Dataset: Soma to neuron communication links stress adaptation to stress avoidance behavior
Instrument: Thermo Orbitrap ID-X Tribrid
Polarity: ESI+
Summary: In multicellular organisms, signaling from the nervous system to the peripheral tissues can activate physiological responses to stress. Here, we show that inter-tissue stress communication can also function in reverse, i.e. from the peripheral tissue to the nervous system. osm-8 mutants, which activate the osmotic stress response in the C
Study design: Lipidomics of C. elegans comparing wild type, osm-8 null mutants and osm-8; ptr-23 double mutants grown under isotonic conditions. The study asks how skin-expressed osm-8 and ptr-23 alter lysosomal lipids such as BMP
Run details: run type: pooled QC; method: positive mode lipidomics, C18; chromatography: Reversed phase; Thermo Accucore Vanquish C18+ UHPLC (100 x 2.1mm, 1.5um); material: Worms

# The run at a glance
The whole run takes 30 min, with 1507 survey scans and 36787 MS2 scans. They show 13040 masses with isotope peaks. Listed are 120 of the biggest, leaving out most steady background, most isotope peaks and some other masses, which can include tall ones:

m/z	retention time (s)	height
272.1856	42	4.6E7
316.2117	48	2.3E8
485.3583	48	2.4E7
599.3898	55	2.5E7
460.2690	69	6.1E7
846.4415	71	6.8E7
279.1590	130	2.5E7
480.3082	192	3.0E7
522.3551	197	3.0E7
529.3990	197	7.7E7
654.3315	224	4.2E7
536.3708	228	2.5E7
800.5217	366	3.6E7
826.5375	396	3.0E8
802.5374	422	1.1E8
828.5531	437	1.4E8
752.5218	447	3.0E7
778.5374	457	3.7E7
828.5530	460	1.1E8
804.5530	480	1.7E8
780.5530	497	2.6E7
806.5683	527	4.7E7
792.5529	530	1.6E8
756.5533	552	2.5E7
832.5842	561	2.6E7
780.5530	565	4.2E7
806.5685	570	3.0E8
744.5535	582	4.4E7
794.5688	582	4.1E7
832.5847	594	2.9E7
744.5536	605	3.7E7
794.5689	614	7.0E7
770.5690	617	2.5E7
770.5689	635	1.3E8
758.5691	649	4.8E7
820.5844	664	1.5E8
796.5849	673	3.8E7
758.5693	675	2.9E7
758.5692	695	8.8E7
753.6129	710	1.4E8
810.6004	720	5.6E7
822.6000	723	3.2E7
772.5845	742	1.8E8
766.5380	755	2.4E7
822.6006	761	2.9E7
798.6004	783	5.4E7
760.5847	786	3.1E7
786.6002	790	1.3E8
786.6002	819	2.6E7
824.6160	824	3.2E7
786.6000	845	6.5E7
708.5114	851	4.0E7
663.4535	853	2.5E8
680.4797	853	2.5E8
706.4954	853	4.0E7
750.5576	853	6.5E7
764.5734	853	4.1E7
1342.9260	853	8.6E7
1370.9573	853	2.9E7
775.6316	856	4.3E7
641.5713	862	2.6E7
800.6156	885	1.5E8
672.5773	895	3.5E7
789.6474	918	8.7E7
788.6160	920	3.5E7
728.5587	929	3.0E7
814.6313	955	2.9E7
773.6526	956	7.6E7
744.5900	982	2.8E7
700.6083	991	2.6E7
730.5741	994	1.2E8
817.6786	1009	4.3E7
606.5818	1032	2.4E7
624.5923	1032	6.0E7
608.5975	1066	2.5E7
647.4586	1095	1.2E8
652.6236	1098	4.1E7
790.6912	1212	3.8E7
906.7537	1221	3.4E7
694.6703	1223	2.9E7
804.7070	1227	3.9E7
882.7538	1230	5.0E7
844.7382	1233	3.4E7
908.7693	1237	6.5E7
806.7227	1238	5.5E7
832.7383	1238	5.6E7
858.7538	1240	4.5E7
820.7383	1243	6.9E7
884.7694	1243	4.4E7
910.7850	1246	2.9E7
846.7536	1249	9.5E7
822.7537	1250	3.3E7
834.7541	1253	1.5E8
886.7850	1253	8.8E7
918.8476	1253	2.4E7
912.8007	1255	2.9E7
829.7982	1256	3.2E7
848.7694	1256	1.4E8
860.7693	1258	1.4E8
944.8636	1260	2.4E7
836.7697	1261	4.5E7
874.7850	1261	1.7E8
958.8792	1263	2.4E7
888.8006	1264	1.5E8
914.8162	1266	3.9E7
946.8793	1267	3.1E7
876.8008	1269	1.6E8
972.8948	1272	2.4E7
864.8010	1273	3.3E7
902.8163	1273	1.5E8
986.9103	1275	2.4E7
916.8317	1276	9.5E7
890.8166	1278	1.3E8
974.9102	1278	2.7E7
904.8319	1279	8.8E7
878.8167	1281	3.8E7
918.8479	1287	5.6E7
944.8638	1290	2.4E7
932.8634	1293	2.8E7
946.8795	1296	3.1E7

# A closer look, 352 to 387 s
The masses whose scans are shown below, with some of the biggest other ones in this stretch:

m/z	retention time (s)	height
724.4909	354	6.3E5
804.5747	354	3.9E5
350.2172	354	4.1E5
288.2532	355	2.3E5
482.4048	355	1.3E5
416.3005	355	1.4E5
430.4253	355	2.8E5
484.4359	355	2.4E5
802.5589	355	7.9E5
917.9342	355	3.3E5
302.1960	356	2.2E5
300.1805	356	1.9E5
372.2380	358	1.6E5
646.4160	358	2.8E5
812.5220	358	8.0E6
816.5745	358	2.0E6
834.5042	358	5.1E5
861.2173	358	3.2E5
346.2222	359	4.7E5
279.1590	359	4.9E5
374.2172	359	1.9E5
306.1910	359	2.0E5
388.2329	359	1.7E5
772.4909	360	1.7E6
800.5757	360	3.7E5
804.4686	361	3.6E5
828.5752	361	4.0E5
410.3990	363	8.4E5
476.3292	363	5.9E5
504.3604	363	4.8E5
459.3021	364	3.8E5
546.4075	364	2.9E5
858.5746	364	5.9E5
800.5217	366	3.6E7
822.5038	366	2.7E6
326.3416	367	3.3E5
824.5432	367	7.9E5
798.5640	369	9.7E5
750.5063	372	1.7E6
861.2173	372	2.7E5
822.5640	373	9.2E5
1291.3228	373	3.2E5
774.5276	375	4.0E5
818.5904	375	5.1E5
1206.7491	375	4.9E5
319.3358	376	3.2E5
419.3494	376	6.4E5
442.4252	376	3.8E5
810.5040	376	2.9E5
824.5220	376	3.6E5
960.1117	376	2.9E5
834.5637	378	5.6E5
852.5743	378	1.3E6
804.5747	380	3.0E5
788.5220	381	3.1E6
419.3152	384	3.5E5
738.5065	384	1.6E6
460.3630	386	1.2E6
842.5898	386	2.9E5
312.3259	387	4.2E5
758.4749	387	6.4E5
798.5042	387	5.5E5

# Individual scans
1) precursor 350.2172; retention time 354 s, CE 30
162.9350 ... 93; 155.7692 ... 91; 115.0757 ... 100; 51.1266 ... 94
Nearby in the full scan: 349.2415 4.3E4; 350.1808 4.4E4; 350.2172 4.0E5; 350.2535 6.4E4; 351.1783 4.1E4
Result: Ion formula C16H32NO7+; adduct and structure open. This scan alone may not settle the call. Some main peaks are unassigned, so the spectrum may be mixed.

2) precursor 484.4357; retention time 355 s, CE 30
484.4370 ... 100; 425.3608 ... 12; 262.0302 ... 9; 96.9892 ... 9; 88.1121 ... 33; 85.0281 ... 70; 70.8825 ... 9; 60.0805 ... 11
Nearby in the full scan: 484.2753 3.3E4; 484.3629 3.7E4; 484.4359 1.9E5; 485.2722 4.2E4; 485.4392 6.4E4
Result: Lipid: CAR 22:0 (C29H57NO4, [M+H]+).
Peak assignments:
484.4370 = precursor
425.3608 = C26H49O4+ (loss of C3H9N)
88.1121 = C5H14N+
85.0281 = C4H5O2+
60.0805 = C3H10N+

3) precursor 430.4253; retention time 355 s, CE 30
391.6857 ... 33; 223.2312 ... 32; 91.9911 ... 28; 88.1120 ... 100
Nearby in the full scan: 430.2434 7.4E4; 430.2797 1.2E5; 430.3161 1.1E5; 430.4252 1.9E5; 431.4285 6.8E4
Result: Ion formula probably C26H56NO3+. (p = 0.53) The spectrum may be mixed.
Peak assignments:
88.1120 = C5H14N+

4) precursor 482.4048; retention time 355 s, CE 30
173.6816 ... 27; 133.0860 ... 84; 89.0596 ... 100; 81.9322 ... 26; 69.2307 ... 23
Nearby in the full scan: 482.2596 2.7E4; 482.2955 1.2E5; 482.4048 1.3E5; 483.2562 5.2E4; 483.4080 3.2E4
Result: Ion C25H56NO7+, likely [M+NH4]+ of C25H52O7; structure open. (p = 0.92) Likely class: Organooxygen compounds. This scan alone may not settle the call. The spectrum may be mixed.

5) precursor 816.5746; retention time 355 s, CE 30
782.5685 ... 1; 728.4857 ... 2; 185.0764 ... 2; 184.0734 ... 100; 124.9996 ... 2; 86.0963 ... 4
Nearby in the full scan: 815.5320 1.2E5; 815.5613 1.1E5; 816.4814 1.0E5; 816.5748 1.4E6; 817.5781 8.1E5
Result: Ion formula probably C44H83NO10P+. (p = 0.81). Likely class: Glycerophospholipids.
Peak assignments:
184.0734 = C5H15NO4P+

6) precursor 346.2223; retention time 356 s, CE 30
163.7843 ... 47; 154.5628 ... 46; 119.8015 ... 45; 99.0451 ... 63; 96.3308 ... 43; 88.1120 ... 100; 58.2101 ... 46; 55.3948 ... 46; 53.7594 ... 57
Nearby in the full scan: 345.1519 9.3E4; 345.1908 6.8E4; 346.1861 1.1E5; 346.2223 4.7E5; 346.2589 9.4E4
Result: Ion formula probably C17H32NO6+. Some main peaks are unassigned, so the spectrum may be mixed.

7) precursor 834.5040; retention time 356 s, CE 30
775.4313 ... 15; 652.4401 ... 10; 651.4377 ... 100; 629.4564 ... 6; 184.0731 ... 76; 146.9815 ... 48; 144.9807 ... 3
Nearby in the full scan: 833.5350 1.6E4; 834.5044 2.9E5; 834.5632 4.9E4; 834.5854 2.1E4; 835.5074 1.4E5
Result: Ion formula probably C47H74NNaO8P+.
Peak assignments:
775.4313 = C44H65NaO8P+ (loss of C3H9N)
629.4564 = C42H61O4+
146.9815 = C2H5NaO4P+

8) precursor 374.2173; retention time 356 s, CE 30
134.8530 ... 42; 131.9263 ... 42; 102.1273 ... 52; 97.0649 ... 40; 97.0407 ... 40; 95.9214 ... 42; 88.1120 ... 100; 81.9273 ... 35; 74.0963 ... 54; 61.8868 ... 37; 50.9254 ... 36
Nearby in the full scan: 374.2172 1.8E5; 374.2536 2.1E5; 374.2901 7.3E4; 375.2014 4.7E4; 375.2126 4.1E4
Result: Ion formula probably C18H32NO7+. This scan alone may not settle the call. Some main peaks are unassigned, so the spectrum may be mixed. The spectrum may be mixed.

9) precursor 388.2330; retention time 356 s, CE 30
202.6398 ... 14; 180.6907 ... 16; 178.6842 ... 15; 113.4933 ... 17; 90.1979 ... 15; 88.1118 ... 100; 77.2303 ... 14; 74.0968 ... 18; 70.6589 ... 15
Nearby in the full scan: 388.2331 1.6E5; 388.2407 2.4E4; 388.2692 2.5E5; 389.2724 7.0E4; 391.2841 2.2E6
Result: Ion formula probably C19H34NO7+. This scan alone may not settle the call. (p = 0.85) The spectrum may be mixed.
Peak assignments:
88.1118 = C5H14N+
74.0968 = C4H12N+

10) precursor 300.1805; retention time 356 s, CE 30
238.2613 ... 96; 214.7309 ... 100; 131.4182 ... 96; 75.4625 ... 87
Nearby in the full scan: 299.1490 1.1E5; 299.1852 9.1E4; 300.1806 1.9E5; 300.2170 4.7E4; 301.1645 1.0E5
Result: Ion formula probably C15H26NO5+. This scan alone may not settle the call. Some main peaks are unassigned, so the spectrum may be mixed.

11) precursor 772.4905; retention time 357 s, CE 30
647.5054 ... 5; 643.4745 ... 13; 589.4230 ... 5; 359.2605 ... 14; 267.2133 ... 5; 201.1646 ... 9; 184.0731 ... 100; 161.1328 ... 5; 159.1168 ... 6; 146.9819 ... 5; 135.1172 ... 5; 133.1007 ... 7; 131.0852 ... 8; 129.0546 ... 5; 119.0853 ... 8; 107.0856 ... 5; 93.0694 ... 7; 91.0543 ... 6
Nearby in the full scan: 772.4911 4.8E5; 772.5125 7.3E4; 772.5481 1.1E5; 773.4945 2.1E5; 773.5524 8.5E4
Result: Probably PC 36:9, C44H70NO8P, as [M+H]+. This scan alone may not settle the call. (p = 0.74).
Peak assignments:
359.2605 = C26H33N+•
184.0731 = C5H15NO4P+
161.1328 = C12H17+
159.1168 = C12H15+
135.1172 = C10H15+
133.1007 = C10H13+
131.0852 = C10H11+
129.0546 = C6H9O3+
119.0853 = C9H11+
107.0856 = C8H11+
93.0694 = C7H9+
91.0543 = C7H7+

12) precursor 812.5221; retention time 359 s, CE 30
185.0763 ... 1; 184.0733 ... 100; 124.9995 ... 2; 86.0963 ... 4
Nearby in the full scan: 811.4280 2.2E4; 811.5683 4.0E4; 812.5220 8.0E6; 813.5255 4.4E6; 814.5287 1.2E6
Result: Ion formula probably C47H75NO8P+.
Peak assignments:
184.0733 = C5H15NO4P+

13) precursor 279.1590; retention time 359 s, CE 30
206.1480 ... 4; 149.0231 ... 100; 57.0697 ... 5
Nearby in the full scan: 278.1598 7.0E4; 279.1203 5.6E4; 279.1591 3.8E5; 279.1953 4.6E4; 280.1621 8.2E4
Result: [M+H]+ of C16H22O4; a weak lead is Dibutyl phthalate, CCCCOC(=O)c1ccccc1C(=O)OCCCC or something close to it. (p = 0.52).
Peak assignments:
149.0231 = C8H5O3+
57.0697 = C4H9+
Chance of each structure for C16H22O4 [M+H]+:
Dibutyl phthalate, CCCCOC(=O)c1ccccc1C(=O)OCCCC, p=0.32
Diisobutyl phthalate, CC(C)COC(=O)c1ccccc1C(=O)OCC(C)C, p=0.09
Octyl hydrogen phthalate, CCCCCCCCOC(=O)c1ccccc1C(=O)O, p=0.06
none of these, p=0.53

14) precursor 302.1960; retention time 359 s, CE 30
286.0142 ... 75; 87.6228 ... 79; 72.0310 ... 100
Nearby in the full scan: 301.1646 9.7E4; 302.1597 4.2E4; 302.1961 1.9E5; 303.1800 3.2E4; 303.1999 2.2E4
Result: Ion formula probably C15H28NO5+. This scan alone may not settle the call. Some main peaks are unassigned, so the spectrum may be mixed.

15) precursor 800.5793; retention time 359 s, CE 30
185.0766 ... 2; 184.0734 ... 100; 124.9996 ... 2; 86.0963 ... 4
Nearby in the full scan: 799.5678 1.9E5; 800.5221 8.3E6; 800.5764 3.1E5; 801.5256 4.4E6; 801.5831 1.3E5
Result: Ion formula probably C44H83NO9P+. (p = 0.88) The spectrum may be mixed.
Peak assignments:
184.0734 = C5H15NO4P+

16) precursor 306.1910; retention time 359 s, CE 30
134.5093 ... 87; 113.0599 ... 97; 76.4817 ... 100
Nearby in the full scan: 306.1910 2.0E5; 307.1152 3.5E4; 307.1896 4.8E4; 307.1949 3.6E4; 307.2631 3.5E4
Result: Ion formula C14H28NO6+; adduct and structure open. This scan alone may not settle the call. Some main peaks are unassigned, so the spectrum may be mixed.

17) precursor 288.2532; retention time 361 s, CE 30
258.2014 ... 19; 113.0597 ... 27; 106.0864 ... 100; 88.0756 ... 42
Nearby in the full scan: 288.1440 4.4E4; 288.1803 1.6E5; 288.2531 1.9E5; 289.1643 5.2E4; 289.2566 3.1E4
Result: [M+H]+ of C16H33NO3; a weak lead is Lauryl diethanolamide, CCCCCCCCCCCC(=O)N(CCO)CCO or something close to it. (p = 0.64) The spectrum may be mixed.
Peak assignments:
113.0597 = C6H9O2+
106.0864 = C4H12NO2+
88.0756 = C4H10NO+
Chance of each structure for C16H33NO3 [M+H]+:
Lauryl diethanolamide, CCCCCCCCCCCC(=O)N(CCO)CCO, p=0.32
none of these, p=0.68

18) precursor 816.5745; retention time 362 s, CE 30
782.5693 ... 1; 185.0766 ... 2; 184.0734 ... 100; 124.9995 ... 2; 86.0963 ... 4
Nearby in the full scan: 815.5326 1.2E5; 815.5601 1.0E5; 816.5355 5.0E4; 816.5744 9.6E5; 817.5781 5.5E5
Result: Ion formula probably C44H83NO10P+. (p = 0.81). Likely class: Glycerophospholipids.
Peak assignments:
184.0734 = C5H15NO4P+

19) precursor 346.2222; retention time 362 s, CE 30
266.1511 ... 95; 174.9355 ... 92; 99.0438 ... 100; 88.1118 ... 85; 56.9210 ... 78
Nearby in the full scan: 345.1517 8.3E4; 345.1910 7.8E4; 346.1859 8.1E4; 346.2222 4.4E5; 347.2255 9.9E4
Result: Ion formula probably C17H32NO6+. This scan alone may not settle the call. (p = 0.70).
Peak assignments:
266.1511 = C15H22O4+•
99.0438 = C5H7O2+
88.1118 = C5H14N+

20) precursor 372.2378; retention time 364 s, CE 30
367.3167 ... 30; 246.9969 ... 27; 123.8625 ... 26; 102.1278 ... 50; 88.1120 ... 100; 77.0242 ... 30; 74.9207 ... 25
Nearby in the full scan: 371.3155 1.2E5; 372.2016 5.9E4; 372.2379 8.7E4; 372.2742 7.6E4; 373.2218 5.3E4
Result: By mass alone: 102.1278 C6H16N+, 88.1120 C5H14N+. No confident formula. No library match. The spectrum may be mixed.

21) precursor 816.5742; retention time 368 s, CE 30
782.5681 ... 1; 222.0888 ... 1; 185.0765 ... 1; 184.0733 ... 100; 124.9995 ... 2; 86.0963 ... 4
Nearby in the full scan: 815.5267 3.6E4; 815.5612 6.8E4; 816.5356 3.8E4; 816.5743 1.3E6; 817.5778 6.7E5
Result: Ion formula probably C44H83NO10P+. (p = 0.81).
Peak assignments:
184.0733 = C5H15NO4P+

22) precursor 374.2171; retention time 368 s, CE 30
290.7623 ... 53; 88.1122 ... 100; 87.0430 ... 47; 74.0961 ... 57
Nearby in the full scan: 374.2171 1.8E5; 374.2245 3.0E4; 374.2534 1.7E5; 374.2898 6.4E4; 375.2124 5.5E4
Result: Ion formula probably C18H32NO7+. This scan alone may not settle the call. (p = 0.84) The spectrum may be mixed.
Peak assignments:
88.1122 = C5H14N+
87.0430 = C4H7O2+
74.0961 = C4H12N+

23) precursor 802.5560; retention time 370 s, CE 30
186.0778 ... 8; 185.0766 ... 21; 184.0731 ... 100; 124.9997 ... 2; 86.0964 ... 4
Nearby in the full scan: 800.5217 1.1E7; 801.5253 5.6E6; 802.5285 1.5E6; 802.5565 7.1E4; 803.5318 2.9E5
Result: Ion formula probably C43H81NO10P+. The spectrum may be mixed.
Peak assignments:
184.0731 = C5H15NO4P+

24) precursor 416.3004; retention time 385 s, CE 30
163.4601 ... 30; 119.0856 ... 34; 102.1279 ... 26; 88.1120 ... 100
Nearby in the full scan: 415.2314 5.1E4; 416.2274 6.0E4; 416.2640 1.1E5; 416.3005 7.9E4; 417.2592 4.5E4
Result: Ion formula probably C22H42NO6+. This scan alone may not settle the call. (p = 0.79) The spectrum may be mixed.
Peak assignments:
119.0856 = C9H11+
102.1279 = C6H16N+
88.1120 = C5H14N+

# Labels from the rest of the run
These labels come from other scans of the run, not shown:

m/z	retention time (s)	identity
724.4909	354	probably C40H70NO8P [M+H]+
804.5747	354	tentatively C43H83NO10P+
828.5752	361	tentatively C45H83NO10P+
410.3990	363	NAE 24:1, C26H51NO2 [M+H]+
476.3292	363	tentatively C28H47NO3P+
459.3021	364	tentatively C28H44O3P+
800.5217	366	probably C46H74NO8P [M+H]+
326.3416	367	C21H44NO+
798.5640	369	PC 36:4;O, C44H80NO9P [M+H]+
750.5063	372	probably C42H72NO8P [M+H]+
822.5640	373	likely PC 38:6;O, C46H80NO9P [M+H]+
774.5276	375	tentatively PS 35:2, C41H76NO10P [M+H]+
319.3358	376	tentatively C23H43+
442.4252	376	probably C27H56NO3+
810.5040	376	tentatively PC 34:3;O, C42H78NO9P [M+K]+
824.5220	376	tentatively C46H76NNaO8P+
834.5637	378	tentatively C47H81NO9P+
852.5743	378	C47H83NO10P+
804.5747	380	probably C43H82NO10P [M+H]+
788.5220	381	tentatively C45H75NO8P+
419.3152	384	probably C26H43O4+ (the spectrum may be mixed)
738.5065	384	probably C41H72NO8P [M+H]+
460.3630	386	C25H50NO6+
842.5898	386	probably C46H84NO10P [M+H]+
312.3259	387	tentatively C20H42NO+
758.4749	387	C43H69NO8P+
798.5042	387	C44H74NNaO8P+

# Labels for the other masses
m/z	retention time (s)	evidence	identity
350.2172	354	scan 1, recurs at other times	probably C16H32NO7+ (the spectrum may be mixed) (perhaps background, or a peak's tail)
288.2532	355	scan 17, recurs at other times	tentatively Lauryl diethanolamide or an isomer, C16H33NO3 [M+H]+ (the spectrum may be mixed), usually a lab contaminant (perhaps background, or a peak's tail)
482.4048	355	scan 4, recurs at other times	probably C25H52O7 [M+NH4]+ (the spectrum may be mixed) (perhaps background, or a peak's tail)
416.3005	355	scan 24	tentatively C22H42NO6+ (the spectrum may be mixed)
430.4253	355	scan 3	tentatively C26H56NO3+ (the spectrum may be mixed)
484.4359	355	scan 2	CAR 22:0, C29H57NO4 [M+H]+
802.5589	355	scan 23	tentatively C43H81NO10P+ (the spectrum may be mixed)
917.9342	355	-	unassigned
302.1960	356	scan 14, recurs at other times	tentatively C15H28NO5+ (the spectrum may be mixed) (perhaps background, or a peak's tail)
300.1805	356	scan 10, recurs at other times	tentatively C15H26NO5+ (the spectrum may be mixed) (perhaps background, or a peak's tail)
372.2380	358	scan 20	unassigned
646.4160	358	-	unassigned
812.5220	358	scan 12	tentatively C47H75NO8P+
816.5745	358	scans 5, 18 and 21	tentatively C44H83NO10P+
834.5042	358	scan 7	tentatively C47H74NNaO8P+
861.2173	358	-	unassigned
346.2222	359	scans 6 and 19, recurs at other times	tentatively C17H32NO6+ (the spectrum may be mixed) (perhaps background, or a peak's tail)
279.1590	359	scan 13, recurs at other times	tentatively Dibutyl phthalate or an isomer, C16H22O4 [M+H]+, usually a lab contaminant (perhaps background, or a peak's tail)
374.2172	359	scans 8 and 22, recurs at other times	tentatively C18H32NO7+ (the spectrum may be mixed) (perhaps background, or a peak's tail)
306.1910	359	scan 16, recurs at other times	probably C14H28NO6+ (the spectrum may be mixed) (perhaps background, or a peak's tail)
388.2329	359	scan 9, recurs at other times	tentatively C19H34NO7+ (the spectrum may be mixed) (perhaps background, or a peak's tail)
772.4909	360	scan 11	likely PC 36:9, C44H70NO8P [M+H]+
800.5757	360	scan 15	tentatively C44H83NO9P+ (the spectrum may be mixed)
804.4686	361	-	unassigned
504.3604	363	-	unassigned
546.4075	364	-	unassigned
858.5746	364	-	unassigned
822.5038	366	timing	probably [M+Na]+ of the molecule that gives 800.5217 (C46H74NO8P)
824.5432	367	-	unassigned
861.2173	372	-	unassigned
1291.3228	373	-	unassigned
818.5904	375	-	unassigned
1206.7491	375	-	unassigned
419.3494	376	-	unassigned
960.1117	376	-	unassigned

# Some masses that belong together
- At 366 s, 2 masses probably come from one molecule, C46H74NO8P: 800.5217 [M+H]+ and 822.5038 [M+Na]+.